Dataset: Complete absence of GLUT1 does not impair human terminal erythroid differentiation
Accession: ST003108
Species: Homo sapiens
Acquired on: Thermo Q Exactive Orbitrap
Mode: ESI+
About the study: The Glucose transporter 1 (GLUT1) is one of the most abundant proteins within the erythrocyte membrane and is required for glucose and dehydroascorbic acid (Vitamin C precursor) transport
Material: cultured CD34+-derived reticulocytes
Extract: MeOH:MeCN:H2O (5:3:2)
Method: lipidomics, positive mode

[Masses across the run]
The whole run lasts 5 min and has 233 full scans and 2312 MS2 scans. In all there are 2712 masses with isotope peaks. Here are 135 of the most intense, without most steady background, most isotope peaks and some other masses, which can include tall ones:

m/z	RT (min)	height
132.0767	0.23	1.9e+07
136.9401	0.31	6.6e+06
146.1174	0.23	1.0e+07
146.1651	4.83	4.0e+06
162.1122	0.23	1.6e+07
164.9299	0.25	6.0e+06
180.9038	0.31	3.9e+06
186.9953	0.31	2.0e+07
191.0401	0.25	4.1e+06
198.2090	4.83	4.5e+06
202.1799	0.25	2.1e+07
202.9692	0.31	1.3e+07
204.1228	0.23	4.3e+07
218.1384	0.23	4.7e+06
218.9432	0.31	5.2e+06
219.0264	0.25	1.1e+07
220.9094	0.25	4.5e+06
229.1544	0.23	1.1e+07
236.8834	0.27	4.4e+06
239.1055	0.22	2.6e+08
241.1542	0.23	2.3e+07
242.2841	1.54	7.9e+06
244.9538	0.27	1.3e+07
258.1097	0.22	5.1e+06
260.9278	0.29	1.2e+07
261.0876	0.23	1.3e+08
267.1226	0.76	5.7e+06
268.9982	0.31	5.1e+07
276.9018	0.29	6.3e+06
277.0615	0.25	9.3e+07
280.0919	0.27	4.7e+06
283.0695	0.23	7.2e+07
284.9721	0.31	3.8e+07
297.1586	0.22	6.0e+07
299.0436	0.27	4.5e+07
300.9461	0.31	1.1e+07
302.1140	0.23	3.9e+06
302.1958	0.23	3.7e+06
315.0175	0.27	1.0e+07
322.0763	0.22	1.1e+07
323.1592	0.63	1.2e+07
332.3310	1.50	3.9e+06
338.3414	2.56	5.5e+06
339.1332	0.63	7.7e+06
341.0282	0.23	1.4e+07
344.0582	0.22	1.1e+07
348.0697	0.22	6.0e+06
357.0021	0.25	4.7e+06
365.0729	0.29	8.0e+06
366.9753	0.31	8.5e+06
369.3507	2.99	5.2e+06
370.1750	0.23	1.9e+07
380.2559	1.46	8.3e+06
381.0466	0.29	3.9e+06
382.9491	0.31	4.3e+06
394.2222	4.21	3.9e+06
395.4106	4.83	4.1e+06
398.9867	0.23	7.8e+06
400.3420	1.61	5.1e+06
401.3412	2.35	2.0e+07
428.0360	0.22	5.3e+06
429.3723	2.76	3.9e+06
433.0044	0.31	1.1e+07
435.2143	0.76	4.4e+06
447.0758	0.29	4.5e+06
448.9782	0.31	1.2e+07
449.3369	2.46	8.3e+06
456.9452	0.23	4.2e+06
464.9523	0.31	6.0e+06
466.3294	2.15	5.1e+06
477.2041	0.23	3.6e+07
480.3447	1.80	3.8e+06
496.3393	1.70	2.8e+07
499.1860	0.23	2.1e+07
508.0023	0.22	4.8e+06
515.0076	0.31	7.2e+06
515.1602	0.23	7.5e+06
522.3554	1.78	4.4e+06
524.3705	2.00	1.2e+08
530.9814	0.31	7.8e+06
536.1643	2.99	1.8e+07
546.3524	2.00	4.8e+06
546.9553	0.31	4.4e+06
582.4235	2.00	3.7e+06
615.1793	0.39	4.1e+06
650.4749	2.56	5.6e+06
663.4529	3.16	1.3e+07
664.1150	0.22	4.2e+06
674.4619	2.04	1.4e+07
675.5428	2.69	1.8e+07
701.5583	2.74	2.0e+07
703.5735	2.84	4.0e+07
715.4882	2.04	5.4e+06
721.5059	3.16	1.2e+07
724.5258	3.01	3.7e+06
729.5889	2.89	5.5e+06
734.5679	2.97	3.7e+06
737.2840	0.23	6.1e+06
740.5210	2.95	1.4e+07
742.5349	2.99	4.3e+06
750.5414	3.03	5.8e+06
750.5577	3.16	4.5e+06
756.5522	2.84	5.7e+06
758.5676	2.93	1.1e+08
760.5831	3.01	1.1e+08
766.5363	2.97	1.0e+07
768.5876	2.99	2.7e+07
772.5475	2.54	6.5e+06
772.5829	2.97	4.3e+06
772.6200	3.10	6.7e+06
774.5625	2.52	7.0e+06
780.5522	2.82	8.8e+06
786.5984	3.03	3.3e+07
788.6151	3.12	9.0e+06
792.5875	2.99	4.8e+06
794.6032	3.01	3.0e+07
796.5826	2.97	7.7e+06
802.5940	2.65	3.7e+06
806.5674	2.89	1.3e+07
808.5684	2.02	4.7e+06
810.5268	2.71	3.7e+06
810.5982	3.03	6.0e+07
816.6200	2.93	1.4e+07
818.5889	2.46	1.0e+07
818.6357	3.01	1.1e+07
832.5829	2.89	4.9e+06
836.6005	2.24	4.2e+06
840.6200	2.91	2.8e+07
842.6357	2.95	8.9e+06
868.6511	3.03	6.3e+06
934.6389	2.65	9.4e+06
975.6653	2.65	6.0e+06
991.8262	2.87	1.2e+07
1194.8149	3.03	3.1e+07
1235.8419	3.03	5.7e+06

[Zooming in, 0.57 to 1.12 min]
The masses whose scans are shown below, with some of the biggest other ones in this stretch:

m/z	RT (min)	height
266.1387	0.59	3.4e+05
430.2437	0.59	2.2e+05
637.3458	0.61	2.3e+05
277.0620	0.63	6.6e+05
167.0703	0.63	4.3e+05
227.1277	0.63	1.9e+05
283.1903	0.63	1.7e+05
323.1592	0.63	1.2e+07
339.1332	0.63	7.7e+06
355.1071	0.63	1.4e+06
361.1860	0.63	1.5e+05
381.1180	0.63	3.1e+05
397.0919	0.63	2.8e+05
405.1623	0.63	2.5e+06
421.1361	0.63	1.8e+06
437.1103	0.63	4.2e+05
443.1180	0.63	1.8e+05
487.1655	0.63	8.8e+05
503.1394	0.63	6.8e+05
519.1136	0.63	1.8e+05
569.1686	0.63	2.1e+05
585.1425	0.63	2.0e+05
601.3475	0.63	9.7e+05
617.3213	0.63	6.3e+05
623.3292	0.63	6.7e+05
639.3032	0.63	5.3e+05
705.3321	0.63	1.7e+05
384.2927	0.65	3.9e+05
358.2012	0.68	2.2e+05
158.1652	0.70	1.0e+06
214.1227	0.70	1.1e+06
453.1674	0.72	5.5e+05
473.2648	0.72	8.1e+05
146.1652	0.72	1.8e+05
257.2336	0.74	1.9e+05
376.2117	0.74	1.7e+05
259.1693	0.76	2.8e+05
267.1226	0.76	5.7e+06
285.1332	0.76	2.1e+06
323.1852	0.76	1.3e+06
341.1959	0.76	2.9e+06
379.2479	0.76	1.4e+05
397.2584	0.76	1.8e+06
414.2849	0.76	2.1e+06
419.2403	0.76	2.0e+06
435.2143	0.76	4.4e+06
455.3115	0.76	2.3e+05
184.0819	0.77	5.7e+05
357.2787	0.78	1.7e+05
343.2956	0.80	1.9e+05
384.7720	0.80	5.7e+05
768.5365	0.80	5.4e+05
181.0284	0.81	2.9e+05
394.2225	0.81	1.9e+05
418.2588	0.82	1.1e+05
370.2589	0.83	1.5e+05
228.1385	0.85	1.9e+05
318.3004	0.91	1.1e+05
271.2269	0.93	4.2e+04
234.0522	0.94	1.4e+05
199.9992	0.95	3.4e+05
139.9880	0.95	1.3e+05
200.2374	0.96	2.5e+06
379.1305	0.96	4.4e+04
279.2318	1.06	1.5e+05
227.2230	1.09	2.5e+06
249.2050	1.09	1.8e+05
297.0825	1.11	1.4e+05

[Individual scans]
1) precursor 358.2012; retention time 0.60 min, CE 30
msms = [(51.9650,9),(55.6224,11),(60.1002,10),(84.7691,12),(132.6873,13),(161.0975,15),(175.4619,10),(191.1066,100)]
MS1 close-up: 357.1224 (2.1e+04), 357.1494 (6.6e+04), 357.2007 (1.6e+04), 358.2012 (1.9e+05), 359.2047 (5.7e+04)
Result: [M+NH4]+ of C21H24O4; best candidate, uncertain: Bisphenol A diglycidyl ether, CC(C)(c1ccc(OCC2CO2)cc1)c1ccc(OCC2CO2)cc1. (p = 0.60). Class: Benzene and substituted derivatives.
Peak assignments: 191.1066 = C12H15O2+ loss of C9H13NO2; 161.0975 = C11H13O+ loss of C10H15NO3
Ranked candidates for C21H24O4 [M+NH4]+: 0.60 Bisphenol A diglycidyl ether, CC(C)(c1ccc(OCC2CO2)cc1)c1ccc(OCC2CO2)cc1; 0.40 none of these

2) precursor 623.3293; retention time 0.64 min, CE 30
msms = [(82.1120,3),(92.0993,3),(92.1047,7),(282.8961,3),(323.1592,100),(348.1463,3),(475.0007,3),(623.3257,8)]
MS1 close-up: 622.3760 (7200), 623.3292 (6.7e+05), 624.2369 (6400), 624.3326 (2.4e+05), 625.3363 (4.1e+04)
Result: Tentative formulas, best first: C33H48N2NaO8+, score 0.13. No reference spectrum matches.

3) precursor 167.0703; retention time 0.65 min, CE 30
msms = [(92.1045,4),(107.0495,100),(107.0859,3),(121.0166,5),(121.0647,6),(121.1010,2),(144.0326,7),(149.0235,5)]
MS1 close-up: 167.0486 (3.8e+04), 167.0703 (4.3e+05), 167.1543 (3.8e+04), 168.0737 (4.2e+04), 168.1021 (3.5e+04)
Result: [M+H]+ of C9H10O3; best candidate, uncertain: 3-(4-hydroxyphenyl)propionic acid, O=C(O)CCc1ccc(O)cc1. (p = 0.52).
Peak assignments: 121.0647 = C8H9O+ loss of CH2O2; 107.0495 = C7H7O+ loss of C2H4O2
Ranked candidates for C9H10O3 [M+H]+: 0.52 3-(4-hydroxyphenyl)propionic acid, O=C(O)CCc1ccc(O)cc1; 0.09 methyl 4-hydroxyphenylacetate, COC(=O)Cc1ccc(O)cc1; 0.39 none of these

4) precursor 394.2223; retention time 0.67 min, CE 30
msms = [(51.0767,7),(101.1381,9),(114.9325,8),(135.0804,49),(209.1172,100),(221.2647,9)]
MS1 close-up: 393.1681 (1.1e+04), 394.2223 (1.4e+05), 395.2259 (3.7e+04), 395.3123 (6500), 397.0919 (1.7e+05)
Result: Likely Bisphenol A bis(2,3-dihydroxypropyl) ether, CC(C)(c1ccc(OCC(O)CO)cc1)c1ccc(OCC(O)CO)cc1 (C21H28O6, [M+NH4]+). (p = 0.84). Class: Benzene and substituted derivatives.
Peak assignments: 209.1172 = C12H17O3+ (piece *C(C)(C)c1ccc(OCC(O)CO)cc1); 135.0804 = C9H11O+
Ranked candidates for C21H28O6 [M+NH4]+: 0.84 Bisphenol A bis(2,3-dihydroxypropyl) ether, CC(C)(c1ccc(OCC(O)CO)cc1)c1ccc(OCC(O)CO)cc1; 0.16 none of these

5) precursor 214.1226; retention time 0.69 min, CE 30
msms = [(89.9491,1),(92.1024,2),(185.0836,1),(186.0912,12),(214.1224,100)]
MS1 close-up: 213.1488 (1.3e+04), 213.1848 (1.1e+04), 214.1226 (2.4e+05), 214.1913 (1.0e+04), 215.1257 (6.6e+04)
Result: C14H16NO+; most likely C14H15NO as [M+H]+. No structure assigned. (p = 0.76).
Peak assignments: 214.1224 = precursor; 186.0912 = C12H12NO+ loss of C2H4; 185.0836 = C12H11NO+•

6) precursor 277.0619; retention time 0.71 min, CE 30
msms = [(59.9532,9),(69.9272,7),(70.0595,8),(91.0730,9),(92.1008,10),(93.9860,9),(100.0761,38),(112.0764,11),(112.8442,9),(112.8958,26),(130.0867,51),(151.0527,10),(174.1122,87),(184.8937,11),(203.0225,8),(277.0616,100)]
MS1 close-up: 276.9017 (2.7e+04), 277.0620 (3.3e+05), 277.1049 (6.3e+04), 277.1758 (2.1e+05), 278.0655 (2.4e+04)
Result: [M+K]+ of C8H18N2O4S: 4-(2-Hydroxyethyl)-1-piperazineethanesulfonic acid, O=S(=O)(O)CCN1CCN(CCO)CC1. (p = 0.91). Class: Diazinanes. Another ion of the same compound would help confirm this.
Peak assignments: 277.0616 = precursor; 174.1122 = C8H16NO3+ loss of H2KNOS; 151.0527 = C7H12KO+ loss of CH6N2O3S; 130.0867 = C6H12NO2+ loss of C2H6KNO2S; 112.0764 = C6H10NO+; 100.0761 = C5H10NO+ loss of C3H8KNO3S

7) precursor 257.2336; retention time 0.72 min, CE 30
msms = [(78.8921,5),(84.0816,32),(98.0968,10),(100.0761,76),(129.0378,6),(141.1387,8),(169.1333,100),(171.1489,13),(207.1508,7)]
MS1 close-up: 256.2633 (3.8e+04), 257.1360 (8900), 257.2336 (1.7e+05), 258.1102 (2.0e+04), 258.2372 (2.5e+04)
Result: C13H29N4O+; most likely C13H28N4O as [M+H]+. No structure assigned. (p = 0.73).
Peak assignments: 171.1489 = C9H19N2O+ loss of C4H10N2; 169.1333 = C9H17N2O+ loss of C4H12N2; 141.1387 = C8H17N2+ loss of C5H12N2O; 100.0761 = C5H10NO+ loss of C8H19N3; 98.0968 = C6H12N+ loss of C7H17N3O; 84.0816 = C5H10N+ loss of C8H19N3O

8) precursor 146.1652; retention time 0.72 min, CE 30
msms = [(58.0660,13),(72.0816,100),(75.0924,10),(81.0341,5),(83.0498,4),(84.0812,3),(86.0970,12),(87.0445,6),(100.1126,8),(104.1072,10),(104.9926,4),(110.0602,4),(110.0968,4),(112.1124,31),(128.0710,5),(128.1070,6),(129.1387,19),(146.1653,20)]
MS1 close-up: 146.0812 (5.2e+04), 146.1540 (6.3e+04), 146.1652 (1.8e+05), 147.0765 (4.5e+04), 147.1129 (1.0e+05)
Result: Likely spermidine, NCCCCNCCCN (C7H19N3, [M+H]+). (p = 0.89). Class: Organonitrogen compounds.
Peak assignments: 146.1653 = precursor; 129.1387 = C7H17N2+ loss of NH3; 100.1126 = C6H14N+ loss of CH6N2; 86.0970 = C5H12N+ loss of C2H8N2; 75.0924 = C3H11N2+ loss of C4H9N; 72.0816 = C4H10N+ (piece *CCCCN); 58.0660 = C3H8N+ loss of C4H12N2
Ranked candidates for C7H19N3 [M+H]+: 0.89 spermidine, NCCCCNCCCN; 0.11 none of these

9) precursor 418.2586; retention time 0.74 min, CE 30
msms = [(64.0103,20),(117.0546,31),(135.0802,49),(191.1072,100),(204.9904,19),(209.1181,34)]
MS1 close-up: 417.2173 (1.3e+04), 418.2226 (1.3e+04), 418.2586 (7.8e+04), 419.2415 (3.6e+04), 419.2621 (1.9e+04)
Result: C24H36NO5+; most likely C24H32O5 as [M+NH4]+. No structure assigned. (p = 0.97). Class: Benzene and substituted derivatives.
Peak assignments: 209.1181 = C12H17O3+; 191.1072 = C12H15O2+; 135.0802 = C9H11O+; 117.0546 = C5H9O3+
Ranked candidates for C24H32O5 [M+NH4]+: 0.27 CCCOCC(O)COc1ccc(C(C)(C)c2ccc(OCC3CO3)cc2)cc1; 0.16 CC(C)OCC(O)COc1ccc(C(C)(C)c2ccc(OCC3CO3)cc2)cc1 (in silico); 0.57 none of these

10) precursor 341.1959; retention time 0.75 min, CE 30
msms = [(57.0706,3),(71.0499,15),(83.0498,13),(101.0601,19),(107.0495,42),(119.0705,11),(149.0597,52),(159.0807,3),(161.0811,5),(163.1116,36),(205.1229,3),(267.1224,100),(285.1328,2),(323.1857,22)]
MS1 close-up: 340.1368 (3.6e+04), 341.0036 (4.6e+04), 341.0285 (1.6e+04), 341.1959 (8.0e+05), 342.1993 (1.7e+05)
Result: Ion formula C18H29O6+; adduct and structure open. (p = 1.00). Class: Benzene and substituted derivatives.
Peak assignments: 323.1857 = C18H27O5+ loss of H2O; 267.1224 = C14H19O5+ loss of C4H10O; 163.1116 = C11H15O+ loss of C7H14O5; 161.0811 = C7H13O4+ loss of C11H16O2; 149.0597 = C9H9O2+ loss of C9H20O4; 119.0705 = C5H11O3+; 107.0495 = C7H7O+; 101.0601 = C5H9O2+; 83.0498 = C5H7O+; 71.0499 = C4H7O+

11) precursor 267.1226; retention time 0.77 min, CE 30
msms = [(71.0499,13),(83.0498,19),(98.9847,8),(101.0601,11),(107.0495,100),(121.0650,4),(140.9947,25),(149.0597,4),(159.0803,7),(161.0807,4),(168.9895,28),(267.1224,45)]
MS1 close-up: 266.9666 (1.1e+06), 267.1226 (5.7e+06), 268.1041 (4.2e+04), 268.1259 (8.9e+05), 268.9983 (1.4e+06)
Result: Elutes with scan 10, whose fragments include this mass, so it may be a piece broken off in the ion source. Going by this scan only: Ion formula C14H19O5+; adduct and structure open. (p = 0.99).
Peak assignments: 267.1224 = precursor; 161.0807 = C7H13O4+ loss of C7H6O; 159.0803 = C11H11O+ loss of C3H8O4; 107.0495 = C7H7O+ loss of C7H12O4; 101.0601 = C5H9O2+ loss of C9H10O3; 83.0498 = C5H7O+ loss of C9H12O4; 71.0499 = C4H7O+ loss of C10H12O4

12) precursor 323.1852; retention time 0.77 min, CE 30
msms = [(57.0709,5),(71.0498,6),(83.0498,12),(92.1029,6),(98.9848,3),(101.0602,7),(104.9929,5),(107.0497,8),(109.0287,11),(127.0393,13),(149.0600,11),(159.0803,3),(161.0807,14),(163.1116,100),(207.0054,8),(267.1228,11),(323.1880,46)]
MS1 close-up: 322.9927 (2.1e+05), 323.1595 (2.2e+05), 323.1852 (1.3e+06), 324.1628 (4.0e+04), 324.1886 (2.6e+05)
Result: Elutes with scan 10, which has this ion among its fragments, so it may be a piece formed before the scan. Without that clue: Best ion formula, uncertain: C18H27O5+. (p = 0.60).
Peak assignments: 323.1880 = precursor; 267.1228 = C14H19O5+ loss of C4H8; 163.1116 = C11H15O+ loss of C7H12O4; 161.0807 = C7H13O4+ loss of C11H14O; 149.0600 = C9H9O2+ loss of C9H18O3; 127.0393 = C6H7O3+ loss of C12H20O2; 109.0287 = C6H5O2+; 107.0497 = C7H7O+; 101.0602 = C5H9O2+; 83.0498 = C5H7O+; 71.0498 = C4H7O+; 57.0709 = C4H9+

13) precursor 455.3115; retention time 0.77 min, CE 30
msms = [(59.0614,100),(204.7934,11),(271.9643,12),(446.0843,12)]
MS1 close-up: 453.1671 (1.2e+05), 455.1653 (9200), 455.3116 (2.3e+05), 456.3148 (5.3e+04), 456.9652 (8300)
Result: Ion formula C24H43N2O6+; adduct and structure open. Another ion of the same compound would help confirm this. (p = 0.97).
Peak assignments: 59.0614 = C2H7N2+

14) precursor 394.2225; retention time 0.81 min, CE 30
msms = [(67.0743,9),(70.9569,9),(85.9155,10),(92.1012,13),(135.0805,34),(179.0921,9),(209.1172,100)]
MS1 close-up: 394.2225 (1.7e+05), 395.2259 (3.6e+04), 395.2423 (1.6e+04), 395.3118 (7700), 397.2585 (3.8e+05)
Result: [M+NH4]+ of C21H28O6: Bisphenol A bis(2,3-dihydroxypropyl) ether, CC(C)(c1ccc(OCC(O)CO)cc1)c1ccc(OCC(O)CO)cc1. (p = 0.91). Class: Benzene and substituted derivatives.
Peak assignments: 209.1172 = C12H17O3+ (piece *C(C)(C)c1ccc(OCC(O)CO)cc1); 179.0921 = C7H15O5+; 135.0805 = C9H11O+
Ranked candidates for C21H28O6 [M+NH4]+: 0.91 Bisphenol A bis(2,3-dihydroxypropyl) ether, CC(C)(c1ccc(OCC(O)CO)cc1)c1ccc(OCC(O)CO)cc1; 0.09 none of these

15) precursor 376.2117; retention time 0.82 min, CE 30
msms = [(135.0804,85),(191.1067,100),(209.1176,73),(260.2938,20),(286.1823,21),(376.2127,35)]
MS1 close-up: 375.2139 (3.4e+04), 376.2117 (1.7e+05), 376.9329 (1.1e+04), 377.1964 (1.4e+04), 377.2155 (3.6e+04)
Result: Ion formula C21H30NO5+; adduct and structure open. (p = 0.99).
Peak assignments: 376.2127 = precursor; 209.1176 = C12H17O3+ loss of C9H13NO2; 191.1067 = C12H15O2+ loss of C9H15NO3; 135.0804 = C9H11O+

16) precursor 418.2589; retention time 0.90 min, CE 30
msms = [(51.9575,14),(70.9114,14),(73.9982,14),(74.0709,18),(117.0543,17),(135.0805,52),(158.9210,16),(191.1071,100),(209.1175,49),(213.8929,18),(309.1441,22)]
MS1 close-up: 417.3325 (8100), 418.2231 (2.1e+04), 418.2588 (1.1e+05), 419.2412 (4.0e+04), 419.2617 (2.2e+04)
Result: C24H36NO5+; most likely C24H32O5 as [M+NH4]+. No structure assigned. (p = 0.94). Class: Benzene and substituted derivatives.
Peak assignments: 209.1175 = C12H17O3+; 191.1071 = C12H15O2+; 135.0805 = C9H11O+; 117.0543 = C5H9O3+
Ranked candidates for C24H32O5 [M+NH4]+: 0.27 CCCOCC(O)COc1ccc(C(C)(C)c2ccc(OCC3CO3)cc2)cc1; 0.16 CC(C)OCC(O)COc1ccc(C(C)(C)c2ccc(OCC3CO3)cc2)cc1 (in silico); 0.57 none of these

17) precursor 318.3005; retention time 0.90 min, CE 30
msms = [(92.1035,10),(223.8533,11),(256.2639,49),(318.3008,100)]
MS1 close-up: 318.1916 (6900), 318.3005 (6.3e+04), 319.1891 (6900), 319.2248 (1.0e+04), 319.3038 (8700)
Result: Ion formula C18H40NO3+; adduct and structure open. (p = 1.00).
Peak assignments: 318.3008 = precursor; 256.2639 = C16H34NO+ loss of C2H6O2

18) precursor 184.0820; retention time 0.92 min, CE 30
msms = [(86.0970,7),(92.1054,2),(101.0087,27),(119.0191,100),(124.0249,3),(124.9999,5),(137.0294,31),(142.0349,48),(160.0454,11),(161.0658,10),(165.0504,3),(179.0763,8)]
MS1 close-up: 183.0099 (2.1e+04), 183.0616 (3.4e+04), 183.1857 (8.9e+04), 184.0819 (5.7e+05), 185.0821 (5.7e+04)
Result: Likely magnesium adduct ion: MgC7H14NO3+. (p = 0.67)

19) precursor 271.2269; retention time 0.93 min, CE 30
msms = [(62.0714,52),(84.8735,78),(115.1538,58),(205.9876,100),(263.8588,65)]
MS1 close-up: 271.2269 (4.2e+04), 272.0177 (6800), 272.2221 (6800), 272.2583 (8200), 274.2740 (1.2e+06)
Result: Best ion formula, uncertain: C16H31O3+. This scan alone may not settle the call. Much of the strong signal is not assigned to this ion.

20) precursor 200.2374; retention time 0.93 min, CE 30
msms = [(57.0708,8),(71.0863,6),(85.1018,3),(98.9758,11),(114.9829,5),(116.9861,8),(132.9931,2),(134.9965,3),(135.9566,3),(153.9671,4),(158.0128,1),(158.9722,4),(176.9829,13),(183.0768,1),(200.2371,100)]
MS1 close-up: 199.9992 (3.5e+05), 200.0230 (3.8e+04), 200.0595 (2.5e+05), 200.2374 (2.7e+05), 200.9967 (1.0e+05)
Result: Best ion formula, uncertain: C13H30N+. The spectrum may be mixed.

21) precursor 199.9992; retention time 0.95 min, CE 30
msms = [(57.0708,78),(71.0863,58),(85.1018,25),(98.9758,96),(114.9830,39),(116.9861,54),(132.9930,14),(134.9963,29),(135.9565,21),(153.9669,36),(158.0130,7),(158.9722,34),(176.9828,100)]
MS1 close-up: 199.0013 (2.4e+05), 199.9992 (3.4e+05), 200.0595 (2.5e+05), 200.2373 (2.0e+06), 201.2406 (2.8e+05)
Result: Reads as inorganic or metal-containing ion. This scan alone may not settle the call. (p = 0.78) The spectrum may be mixed.

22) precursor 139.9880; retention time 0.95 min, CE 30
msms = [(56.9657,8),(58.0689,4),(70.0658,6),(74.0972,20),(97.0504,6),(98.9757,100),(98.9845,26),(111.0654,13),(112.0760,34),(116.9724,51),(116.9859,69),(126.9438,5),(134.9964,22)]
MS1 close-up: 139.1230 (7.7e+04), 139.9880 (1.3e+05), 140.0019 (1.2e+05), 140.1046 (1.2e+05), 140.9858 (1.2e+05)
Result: Reads as inorganic or metal-containing ion. (p = 0.80) The spectrum may be mixed.

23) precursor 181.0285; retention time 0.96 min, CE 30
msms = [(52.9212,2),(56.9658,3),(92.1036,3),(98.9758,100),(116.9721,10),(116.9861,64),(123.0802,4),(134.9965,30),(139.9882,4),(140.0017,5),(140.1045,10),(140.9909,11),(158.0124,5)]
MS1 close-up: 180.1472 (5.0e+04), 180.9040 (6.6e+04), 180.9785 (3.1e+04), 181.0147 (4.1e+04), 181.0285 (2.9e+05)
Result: Likely calcium adduct ion: CaC6H9N2O2+. (p = 0.89)

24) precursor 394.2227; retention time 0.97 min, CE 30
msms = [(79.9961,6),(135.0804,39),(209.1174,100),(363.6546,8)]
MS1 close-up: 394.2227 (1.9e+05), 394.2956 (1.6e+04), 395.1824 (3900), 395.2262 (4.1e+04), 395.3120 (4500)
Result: [M+NH4]+ of C21H28O6: Bisphenol A bis(2,3-dihydroxypropyl) ether, CC(C)(c1ccc(OCC(O)CO)cc1)c1ccc(OCC(O)CO)cc1. (p = 0.90).
Peak assignments: 209.1174 = C12H17O3+ (piece *C(C)(C)c1ccc(OCC(O)CO)cc1); 135.0804 = C9H11O+
Ranked candidates for C21H28O6 [M+NH4]+: 0.90 Bisphenol A bis(2,3-dihydroxypropyl) ether, CC(C)(c1ccc(OCC(O)CO)cc1)c1ccc(OCC(O)CO)cc1; 0.10 none of these

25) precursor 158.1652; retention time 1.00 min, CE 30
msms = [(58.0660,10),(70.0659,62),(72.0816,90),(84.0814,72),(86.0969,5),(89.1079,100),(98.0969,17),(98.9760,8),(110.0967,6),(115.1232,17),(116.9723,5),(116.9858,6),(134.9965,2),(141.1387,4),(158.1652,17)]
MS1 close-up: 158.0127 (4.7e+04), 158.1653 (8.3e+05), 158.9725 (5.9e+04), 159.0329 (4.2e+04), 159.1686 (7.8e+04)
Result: C8H20N3+; most likely C8H19N3 as [M+H]+. No structure assigned. (p = 0.96). Class: Organonitrogen compounds.
Peak assignments: 158.1652 = precursor; 115.1232 = C6H15N2+ loss of C2H5N; 98.0969 = C6H12N+ loss of C2H8N2; 89.1079 = C4H13N2+ loss of C4H7N; 86.0969 = C5H12N+ loss of C3H8N2; 84.0814 = C5H10N+ loss of C3H10N2; 72.0816 = C4H10N+ loss of C4H10N2; 70.0659 = C4H8N+ loss of C4H12N2; 58.0660 = C3H8N+ loss of C5H12N2
Ranked candidates for C8H19N3 [M+H]+: 0.15 NCC=CCNCCCCN (in silico); 0.03 CNCCCNCC=CCN (in silico); 0.82 none of these

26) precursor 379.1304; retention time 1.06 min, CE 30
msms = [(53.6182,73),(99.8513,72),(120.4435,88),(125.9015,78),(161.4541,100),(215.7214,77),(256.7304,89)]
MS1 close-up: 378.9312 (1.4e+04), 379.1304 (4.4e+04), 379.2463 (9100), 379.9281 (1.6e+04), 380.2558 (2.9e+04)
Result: Ion formula C21H24KO4+; adduct and structure open. Another ion of the same compound would help confirm this. Much of the strong signal is not assigned to this ion.

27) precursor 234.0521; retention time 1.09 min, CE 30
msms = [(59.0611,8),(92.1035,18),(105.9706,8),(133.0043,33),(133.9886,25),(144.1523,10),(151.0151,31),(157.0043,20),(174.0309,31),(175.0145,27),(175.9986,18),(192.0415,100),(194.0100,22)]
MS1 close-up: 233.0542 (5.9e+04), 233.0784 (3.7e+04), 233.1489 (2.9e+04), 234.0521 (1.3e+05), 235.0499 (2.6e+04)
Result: Neutral losses: C2H2O to 192.0415, C2H4O2 to 174.0309. No confident formula. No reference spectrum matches.

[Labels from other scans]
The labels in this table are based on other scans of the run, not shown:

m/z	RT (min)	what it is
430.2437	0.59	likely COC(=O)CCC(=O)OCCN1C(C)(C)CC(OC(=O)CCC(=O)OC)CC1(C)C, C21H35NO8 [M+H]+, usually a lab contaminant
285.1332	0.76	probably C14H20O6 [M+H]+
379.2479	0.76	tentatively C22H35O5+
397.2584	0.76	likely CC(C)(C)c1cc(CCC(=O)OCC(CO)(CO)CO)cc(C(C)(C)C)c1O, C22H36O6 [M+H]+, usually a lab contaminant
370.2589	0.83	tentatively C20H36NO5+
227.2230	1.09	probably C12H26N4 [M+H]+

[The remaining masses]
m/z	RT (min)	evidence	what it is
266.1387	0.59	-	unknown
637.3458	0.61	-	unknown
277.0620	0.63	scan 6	likely 4-(2-Hydroxyethyl)-1-piperazineethanesulfonic acid, C8H18N2O4S [M+K]+, usually a lab contaminant
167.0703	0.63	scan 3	tentatively 3-(4-hydroxyphenyl)propionic acid, C9H10O3 [M+H]+
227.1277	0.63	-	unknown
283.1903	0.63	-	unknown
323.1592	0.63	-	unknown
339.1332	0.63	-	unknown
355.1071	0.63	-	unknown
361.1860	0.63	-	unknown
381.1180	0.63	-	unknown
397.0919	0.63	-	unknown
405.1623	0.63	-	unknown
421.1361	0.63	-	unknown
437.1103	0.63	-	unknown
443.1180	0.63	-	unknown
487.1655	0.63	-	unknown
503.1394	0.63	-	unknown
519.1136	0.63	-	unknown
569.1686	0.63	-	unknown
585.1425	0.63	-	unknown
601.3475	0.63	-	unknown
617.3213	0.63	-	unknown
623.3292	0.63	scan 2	unknown
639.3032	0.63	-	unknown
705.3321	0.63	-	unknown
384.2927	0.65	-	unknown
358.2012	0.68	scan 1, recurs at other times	tentatively Bisphenol A diglycidyl ether, C21H24O4 [M+NH4]+, usually a lab contaminant (perhaps background, or a peak's tail)
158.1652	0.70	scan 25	probably C8H19N3 [M+H]+
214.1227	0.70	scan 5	probably C14H15NO [M+H]+
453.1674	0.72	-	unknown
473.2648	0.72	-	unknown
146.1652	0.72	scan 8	likely spermidine, C7H19N3 [M+H]+
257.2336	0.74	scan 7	probably C13H28N4O [M+H]+
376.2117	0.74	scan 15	C21H30NO5+
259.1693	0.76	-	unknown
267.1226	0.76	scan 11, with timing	probably [M+H-H2O]+ of the molecule that gives 285.1332 (C14H20O6)
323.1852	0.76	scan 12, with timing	C18H27O5+, probably an in-source fragment of the molecule that gives 341.1959 (C18H29O6+)
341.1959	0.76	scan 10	C18H29O6+
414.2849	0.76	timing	probably [M+NH4]+ of the molecule that gives 397.2584 (C22H36O6), usually a lab contaminant
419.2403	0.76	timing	probably [M+Na]+ of the molecule that gives 397.2584 (C22H36O6), usually a lab contaminant
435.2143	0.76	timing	probably [M+K]+ of the molecule that gives 397.2584 (C22H36O6), usually a lab contaminant
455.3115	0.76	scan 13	probably C24H43N2O6+
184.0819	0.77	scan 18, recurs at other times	probably a magnesium adduct ion (perhaps background, or a peak's tail)
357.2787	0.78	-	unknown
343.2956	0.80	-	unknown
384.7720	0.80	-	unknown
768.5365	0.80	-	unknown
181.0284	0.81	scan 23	probably a calcium adduct ion
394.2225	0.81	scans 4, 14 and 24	likely Bisphenol A bis(2,3-dihydroxypropyl) ether, C21H28O6 [M+NH4]+, usually a lab contaminant
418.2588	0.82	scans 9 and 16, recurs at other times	probably C24H32O5 [M+NH4]+ (perhaps background, or a peak's tail)
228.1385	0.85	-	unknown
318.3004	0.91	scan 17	C18H40NO3+
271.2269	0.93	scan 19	tentatively C16H31O3+ (the spectrum may be mixed)
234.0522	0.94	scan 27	unknown
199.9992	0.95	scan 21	probably an inorganic or metal-containing ion
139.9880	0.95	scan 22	probably an inorganic or metal-containing ion
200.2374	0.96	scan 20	tentatively C13H30N+ (the spectrum may be mixed)
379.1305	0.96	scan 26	probably C21H24KO4+ (the spectrum may be mixed)
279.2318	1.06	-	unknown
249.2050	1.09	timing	probably [M+Na]+ of the molecule that gives 227.2230 (C12H26N4)
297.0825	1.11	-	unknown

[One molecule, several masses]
- At 0.76 min, 4 masses probably come from one molecule, likely CC(C)(C)c1cc(CCC(=O)OCC(CO)(CO)CO)cc(C(C)(C)C)c1O (C22H36O6), usually a lab contaminant: 397.2584 [M+H]+, 419.2403 [M+Na]+, 414.2849 [M+NH4]+ and 435.2143 [M+K]+.
- At 0.76 min, 2 masses probably come from one molecule, C14H20O6: 285.1332 [M+H]+ and 267.1226 [M+H-H2O]+.
- At 1.09 min, 2 masses probably come from one molecule, C12H26N4: 227.2230 [M+H]+ and 249.2050 [M+Na]+.